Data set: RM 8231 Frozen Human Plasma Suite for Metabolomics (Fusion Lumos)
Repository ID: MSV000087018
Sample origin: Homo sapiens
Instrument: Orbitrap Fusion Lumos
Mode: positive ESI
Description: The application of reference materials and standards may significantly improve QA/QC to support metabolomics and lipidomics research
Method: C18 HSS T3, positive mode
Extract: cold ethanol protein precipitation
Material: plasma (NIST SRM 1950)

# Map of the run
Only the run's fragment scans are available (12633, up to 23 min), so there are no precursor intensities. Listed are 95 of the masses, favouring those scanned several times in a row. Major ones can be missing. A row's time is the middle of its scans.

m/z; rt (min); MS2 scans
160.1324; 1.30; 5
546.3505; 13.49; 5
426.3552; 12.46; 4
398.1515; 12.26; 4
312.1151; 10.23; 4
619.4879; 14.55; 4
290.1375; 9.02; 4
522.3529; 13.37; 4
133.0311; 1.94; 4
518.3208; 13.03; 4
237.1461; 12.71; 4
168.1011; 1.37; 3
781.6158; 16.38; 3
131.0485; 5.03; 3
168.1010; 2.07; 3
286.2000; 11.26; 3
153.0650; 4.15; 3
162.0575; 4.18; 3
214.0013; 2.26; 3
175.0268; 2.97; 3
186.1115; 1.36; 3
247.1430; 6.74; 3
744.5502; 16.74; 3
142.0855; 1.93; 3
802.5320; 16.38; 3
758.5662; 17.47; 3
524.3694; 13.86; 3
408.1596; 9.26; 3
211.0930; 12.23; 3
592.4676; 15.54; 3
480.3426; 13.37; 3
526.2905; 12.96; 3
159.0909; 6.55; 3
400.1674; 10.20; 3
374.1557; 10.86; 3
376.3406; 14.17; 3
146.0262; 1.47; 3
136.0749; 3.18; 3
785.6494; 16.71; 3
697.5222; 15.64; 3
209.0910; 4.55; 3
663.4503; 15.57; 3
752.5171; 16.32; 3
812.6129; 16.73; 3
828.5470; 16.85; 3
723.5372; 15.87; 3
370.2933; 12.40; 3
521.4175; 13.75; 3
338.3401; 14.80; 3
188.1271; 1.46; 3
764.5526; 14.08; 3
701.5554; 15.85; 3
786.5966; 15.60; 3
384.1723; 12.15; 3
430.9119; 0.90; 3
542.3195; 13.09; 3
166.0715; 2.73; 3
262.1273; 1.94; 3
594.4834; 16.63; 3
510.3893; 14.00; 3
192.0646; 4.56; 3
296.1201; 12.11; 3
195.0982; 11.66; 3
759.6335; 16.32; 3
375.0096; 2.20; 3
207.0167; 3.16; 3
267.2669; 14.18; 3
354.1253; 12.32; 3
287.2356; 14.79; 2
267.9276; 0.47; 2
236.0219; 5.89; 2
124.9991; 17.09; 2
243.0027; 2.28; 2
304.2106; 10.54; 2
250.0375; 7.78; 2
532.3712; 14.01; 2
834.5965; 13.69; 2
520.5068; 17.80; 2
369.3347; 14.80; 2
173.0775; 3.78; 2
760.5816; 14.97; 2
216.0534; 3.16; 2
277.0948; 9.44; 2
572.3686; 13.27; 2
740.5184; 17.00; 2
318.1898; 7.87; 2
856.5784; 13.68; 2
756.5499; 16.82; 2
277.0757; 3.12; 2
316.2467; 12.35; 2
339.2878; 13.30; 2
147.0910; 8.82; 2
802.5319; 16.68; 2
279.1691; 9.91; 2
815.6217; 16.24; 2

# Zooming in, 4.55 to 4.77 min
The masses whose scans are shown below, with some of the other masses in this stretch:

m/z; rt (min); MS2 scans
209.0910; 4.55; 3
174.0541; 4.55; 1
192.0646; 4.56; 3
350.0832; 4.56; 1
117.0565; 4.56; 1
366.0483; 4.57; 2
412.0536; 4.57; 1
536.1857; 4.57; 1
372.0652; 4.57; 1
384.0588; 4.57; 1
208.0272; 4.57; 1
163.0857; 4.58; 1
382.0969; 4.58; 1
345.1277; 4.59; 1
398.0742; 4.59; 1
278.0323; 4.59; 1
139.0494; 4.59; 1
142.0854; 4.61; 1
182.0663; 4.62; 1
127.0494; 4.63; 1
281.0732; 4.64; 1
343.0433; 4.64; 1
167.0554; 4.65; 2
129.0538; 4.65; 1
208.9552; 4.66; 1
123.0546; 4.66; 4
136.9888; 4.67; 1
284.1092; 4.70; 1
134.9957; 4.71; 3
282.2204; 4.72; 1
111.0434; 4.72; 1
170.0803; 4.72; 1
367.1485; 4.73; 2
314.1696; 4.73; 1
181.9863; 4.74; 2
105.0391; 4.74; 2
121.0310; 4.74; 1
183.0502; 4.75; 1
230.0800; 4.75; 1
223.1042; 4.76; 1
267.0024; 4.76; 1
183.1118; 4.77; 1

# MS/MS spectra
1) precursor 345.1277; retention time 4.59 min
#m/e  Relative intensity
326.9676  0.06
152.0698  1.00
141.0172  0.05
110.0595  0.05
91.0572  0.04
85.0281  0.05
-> Fragment formulas: 152.0698 C8H10NO2+, 141.0172 C6H5O4+, 110.0595 C6H8NO+, 85.0281 C4H5O2+. [M+NH4]+ of C14H17NO8: Acetaminophen glucuronide, CC(=O)Nc1ccc(OC2OC(C(=O)O)C(O)C(O)C2O)cc1, or an isomer much like it. Class: Organooxygen compounds.

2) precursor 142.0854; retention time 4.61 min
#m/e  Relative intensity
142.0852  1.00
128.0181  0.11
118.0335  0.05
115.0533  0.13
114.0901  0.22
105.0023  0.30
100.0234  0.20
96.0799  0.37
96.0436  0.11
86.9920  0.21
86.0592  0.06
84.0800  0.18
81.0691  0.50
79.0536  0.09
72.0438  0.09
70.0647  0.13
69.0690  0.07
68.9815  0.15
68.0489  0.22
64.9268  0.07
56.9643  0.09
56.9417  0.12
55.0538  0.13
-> Assigned ions: 114.0901 C6H12NO+, 96.0799 C6H10N+, 84.0800 C5H10N+, 81.0691 C6H9+, 68.0489 C4H6N+, 55.0538 C4H7+. Composition C7H12NO2+; not identified further.

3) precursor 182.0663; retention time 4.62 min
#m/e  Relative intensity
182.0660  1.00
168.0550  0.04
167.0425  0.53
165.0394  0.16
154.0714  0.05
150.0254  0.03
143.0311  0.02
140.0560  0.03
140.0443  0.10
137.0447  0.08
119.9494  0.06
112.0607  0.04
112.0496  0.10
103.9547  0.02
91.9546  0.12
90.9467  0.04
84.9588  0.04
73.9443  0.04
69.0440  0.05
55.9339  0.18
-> C6H8N5O2+; most likely C6H7N5O2 as [M+H]+. No structure assigned.
Candidates for C6H7N5O2 [M+H]+, with the chance of each:
  2-imino-7-methyl-3H-purine-6,8-diol, Cn1c(=O)[nH]c2[nH]c(N)nc(=O)c21 0.10
  something else 0.90

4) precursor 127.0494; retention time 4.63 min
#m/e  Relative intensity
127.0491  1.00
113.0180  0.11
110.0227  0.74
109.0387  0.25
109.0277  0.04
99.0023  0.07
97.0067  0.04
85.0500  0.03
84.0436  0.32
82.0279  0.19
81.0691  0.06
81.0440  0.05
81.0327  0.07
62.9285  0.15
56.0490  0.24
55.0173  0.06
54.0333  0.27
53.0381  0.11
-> [M+H]+ of C5H6N2O2. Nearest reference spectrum Thymine, Cc1cnc(O)nc1O; the fit is partial, so an isomer is as likely.

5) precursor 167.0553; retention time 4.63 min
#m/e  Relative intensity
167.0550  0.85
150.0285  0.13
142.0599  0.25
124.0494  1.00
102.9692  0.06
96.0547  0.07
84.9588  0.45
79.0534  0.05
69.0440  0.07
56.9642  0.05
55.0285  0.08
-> Peaks explained: 150.0285 C6H4N3O2+, 124.0494 C5H6N3O+, 55.0285 C2H3N2+. Composition C6H7N4O2+; not identified further.

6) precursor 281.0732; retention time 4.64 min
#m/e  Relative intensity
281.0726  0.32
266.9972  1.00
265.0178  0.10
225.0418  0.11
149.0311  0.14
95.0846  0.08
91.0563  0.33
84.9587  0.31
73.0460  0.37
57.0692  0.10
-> Reads as siloxane background ion.

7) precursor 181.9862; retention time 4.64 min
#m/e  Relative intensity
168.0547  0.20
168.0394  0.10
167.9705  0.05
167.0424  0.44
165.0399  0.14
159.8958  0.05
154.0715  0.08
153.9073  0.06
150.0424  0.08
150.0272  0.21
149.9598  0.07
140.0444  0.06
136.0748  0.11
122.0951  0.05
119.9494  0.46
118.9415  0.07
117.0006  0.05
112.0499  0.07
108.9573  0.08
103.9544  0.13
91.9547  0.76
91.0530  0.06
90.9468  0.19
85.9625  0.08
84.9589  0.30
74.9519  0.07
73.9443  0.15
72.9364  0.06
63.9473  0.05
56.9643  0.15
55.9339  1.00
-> Reads as inorganic or metal-containing ion.

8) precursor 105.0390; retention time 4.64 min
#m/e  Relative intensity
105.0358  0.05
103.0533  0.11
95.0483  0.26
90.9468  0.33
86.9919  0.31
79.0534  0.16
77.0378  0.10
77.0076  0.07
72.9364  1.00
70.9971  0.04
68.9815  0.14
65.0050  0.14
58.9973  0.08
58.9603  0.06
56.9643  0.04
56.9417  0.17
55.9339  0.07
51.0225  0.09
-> Not annotated.

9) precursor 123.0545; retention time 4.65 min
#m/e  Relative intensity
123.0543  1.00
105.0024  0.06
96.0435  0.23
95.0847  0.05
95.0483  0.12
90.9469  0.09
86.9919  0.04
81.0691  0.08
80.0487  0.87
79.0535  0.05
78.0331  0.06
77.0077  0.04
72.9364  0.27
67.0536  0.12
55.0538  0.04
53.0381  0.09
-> Neutral losses: HCN to 96.0435, HNCO to 80.0487. [M+H]+ of C6H6N2O; probably Nicotinamide, NC(=O)c1cccnc1 or a near isomer.
Candidates for C6H6N2O [M+H]+, with the chance of each:
  Nicotinamide, NC(=O)c1cccnc1 0.43
  something else 0.57

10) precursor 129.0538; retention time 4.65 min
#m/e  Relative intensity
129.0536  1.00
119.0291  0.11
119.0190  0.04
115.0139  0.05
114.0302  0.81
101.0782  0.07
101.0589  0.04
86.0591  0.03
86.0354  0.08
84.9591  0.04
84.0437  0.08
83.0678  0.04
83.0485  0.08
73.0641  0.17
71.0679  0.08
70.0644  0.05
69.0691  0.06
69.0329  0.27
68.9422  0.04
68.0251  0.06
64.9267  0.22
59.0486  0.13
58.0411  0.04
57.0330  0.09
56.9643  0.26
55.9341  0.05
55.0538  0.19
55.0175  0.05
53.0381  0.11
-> Neutral losses: C2H4O2 to 69.0329, C2H2O3 to 55.0538. C6H9O3+; most likely C6H8O3 as [M+H]+. No structure assigned.
Candidates for C6H8O3 [M+H]+, with the chance of each:
  4-methoxy-3-methylfuran-2-ol, COc1coc(O)c1C 0.04
  Sotolon, CC1=C(O)C(=O)OC1C 0.03
  2-Acetylbutyrolactone, CC(=O)C1CCOC1=O 0.03
  something else 0.90

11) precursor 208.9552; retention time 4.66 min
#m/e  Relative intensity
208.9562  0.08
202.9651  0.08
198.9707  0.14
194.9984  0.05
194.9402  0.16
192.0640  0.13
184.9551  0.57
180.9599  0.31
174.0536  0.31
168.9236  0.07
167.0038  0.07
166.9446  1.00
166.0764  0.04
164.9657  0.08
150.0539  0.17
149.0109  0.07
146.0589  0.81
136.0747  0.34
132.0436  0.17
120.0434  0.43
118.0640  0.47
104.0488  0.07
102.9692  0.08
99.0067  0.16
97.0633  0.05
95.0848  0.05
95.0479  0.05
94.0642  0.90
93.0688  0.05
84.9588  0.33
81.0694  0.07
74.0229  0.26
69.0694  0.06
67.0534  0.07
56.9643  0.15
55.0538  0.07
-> Neutral losses: CO to 180.9599, C2H2O to 166.9446.

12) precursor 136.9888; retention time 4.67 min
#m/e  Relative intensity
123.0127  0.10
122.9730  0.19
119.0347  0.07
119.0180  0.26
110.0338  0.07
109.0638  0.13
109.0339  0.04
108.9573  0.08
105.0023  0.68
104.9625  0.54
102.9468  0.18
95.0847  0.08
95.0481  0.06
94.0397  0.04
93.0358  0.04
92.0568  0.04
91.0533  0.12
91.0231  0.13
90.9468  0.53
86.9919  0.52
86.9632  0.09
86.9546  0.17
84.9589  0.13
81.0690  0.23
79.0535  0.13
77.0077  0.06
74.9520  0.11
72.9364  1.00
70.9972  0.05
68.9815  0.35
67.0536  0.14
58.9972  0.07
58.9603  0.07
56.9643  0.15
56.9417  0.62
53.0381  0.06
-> Probably not a sample metabolite as such: iron adduct ion, FeC2H9O3+.

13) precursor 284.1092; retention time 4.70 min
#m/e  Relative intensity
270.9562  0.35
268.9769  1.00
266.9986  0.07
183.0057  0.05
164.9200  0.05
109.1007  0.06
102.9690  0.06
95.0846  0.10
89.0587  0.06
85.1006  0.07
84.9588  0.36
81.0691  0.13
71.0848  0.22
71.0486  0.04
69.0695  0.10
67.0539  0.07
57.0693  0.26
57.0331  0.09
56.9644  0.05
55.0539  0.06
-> Ion formula probably C11H19NNaO6+. This ion alone may not settle the call. Some main peaks are unassigned, so the spectrum may be mixed.

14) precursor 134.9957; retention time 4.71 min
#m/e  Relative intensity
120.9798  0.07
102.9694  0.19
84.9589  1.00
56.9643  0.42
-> Probably not a sample metabolite as such: calcium adduct ion, CaC2H7O4+.

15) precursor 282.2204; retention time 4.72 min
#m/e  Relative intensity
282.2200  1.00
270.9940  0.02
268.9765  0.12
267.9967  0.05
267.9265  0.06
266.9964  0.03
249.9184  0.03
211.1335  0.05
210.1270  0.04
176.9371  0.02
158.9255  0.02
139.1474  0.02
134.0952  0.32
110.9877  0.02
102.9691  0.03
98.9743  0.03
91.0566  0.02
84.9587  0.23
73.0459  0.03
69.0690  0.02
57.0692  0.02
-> Composition C20H28N+; not identified further.

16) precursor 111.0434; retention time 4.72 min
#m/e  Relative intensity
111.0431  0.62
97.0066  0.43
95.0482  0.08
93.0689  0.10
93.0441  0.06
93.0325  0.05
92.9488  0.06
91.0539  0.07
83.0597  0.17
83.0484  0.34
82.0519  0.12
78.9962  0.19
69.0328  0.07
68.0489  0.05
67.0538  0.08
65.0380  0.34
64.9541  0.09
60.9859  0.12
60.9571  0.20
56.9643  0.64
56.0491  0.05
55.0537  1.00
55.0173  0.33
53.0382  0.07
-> Neutral losses: CO to 83.0484, CH2O2 to 65.0380. C6H7O2+; most likely C6H6O2 as [M+H]+. No structure assigned.

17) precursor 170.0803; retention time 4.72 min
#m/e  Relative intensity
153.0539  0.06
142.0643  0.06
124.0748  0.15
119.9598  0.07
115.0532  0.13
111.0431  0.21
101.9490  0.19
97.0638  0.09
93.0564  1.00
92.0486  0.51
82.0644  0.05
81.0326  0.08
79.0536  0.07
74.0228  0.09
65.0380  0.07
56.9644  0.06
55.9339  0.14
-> Peaks explained: 111.0431 C6H7O2+, 92.0486 C6H6N+. Composition C8H12NO3+; not identified further.

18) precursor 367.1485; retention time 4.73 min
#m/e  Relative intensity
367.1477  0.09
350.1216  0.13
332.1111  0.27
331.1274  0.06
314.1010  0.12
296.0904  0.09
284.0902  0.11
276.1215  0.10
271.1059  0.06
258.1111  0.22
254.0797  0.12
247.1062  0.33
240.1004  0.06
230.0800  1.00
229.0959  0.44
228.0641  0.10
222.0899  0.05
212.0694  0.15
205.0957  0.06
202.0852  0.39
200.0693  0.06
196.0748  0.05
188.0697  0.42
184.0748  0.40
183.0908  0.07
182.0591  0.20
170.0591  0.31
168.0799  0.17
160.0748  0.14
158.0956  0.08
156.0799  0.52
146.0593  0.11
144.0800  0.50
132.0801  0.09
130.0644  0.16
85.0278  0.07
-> Fragments: 230.0800 C13H12NO3+, 229.0959 C13H13N2O2+, 156.0799 C11H10N+, 144.0800 C10H10N+. C17H22N2O7, [M+H]+: 1-beta-D-Glucopyranosyl-L-tryptophan or an isomer (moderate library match). NC(Cc1cn(C2OC(CO)C(O)C(O)C2O)c2ccccc12)C(=O)O

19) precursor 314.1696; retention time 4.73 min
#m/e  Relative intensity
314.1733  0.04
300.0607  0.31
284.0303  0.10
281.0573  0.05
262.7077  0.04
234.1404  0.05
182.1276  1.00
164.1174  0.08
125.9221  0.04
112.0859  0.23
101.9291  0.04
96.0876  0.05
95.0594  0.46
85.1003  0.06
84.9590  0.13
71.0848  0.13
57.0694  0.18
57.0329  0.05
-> Neutral losses: C5H8O4 to 182.1276. Small ions: 112.0859 C5H10N3+, 95.0594 C5H7N2+, 85.1003 C6H13+, 71.0848 C5H11+, 57.0694 C4H9+.

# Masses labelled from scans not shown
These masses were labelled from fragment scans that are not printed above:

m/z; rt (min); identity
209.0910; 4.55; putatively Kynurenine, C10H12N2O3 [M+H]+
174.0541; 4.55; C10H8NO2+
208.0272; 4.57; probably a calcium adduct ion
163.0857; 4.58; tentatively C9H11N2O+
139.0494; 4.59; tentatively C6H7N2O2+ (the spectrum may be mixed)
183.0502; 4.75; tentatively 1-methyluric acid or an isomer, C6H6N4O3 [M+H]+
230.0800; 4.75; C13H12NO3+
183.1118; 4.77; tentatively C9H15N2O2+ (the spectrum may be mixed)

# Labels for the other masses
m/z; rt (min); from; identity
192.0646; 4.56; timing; probably [M+H-NH3]+ of the molecule that gives 209.0910 (putatively Kynurenine)
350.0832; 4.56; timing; probably [M+Na]+ of the molecule that gives 345.1277 (Acetaminophen glucuronide or an isomer)
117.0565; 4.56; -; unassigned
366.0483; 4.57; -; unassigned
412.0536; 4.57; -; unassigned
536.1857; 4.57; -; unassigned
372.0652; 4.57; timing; probably [M+2Na-H]+ of the molecule that gives 345.1277 (Acetaminophen glucuronide or an isomer)
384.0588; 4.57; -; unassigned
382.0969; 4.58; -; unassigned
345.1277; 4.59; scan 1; Acetaminophen glucuronide or an isomer, C14H17NO8 [M+NH4]+
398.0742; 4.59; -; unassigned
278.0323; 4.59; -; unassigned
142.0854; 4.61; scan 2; C7H12NO2+
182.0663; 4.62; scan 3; probably C6H7N5O2 [M+H]+
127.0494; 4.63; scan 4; tentatively Thymine or an isomer, C5H6N2O2 [M+H]+
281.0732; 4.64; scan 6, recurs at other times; probably a siloxane background ion (perhaps background, or a peak's tail)
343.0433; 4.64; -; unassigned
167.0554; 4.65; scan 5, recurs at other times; C6H7N4O2+ (perhaps background, or a peak's tail)
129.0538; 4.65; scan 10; probably C6H8O3 [M+H]+
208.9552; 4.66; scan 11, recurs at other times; unassigned (perhaps background, or a peak's tail)
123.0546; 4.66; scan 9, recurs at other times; likely Nicotinamide or an isomer, C6H6N2O [M+H]+ (perhaps background, or a peak's tail)
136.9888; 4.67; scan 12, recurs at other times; probably an iron adduct ion (perhaps background, or a peak's tail)
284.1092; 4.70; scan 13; tentatively C11H19NNaO6+ (the spectrum may be mixed)
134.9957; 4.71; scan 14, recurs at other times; probably a calcium adduct ion (perhaps background, or a peak's tail)
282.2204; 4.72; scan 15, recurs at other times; probably C20H28N+ (perhaps background, or a peak's tail)
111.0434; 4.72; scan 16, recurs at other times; probably C6H6O2 [M+H]+ (perhaps background, or a peak's tail)
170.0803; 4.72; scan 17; C8H12NO3+
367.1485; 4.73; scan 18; tentatively 1-beta-D-Glucopyranosyl-L-tryptophan or an isomer, C17H22N2O7 [M+H]+
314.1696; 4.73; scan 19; unassigned
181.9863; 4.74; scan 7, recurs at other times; probably an inorganic or metal-containing ion (perhaps background, or a peak's tail)
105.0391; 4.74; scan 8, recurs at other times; unassigned (perhaps background, or a peak's tail)
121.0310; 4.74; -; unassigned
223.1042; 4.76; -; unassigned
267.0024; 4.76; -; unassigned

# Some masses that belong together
- At 4.55 min, 2 masses probably come from one molecule, putatively Kynurenine (C10H12N2O3): 209.0910 [M+H]+ and 192.0646 [M+H-NH3]+.
- At 4.59 min, 3 masses probably come from one molecule, Acetaminophen glucuronide or an isomer (C14H17NO8): 345.1277 [M+NH4]+, 350.0832 [M+Na]+ and 372.0652 [M+2Na-H]+.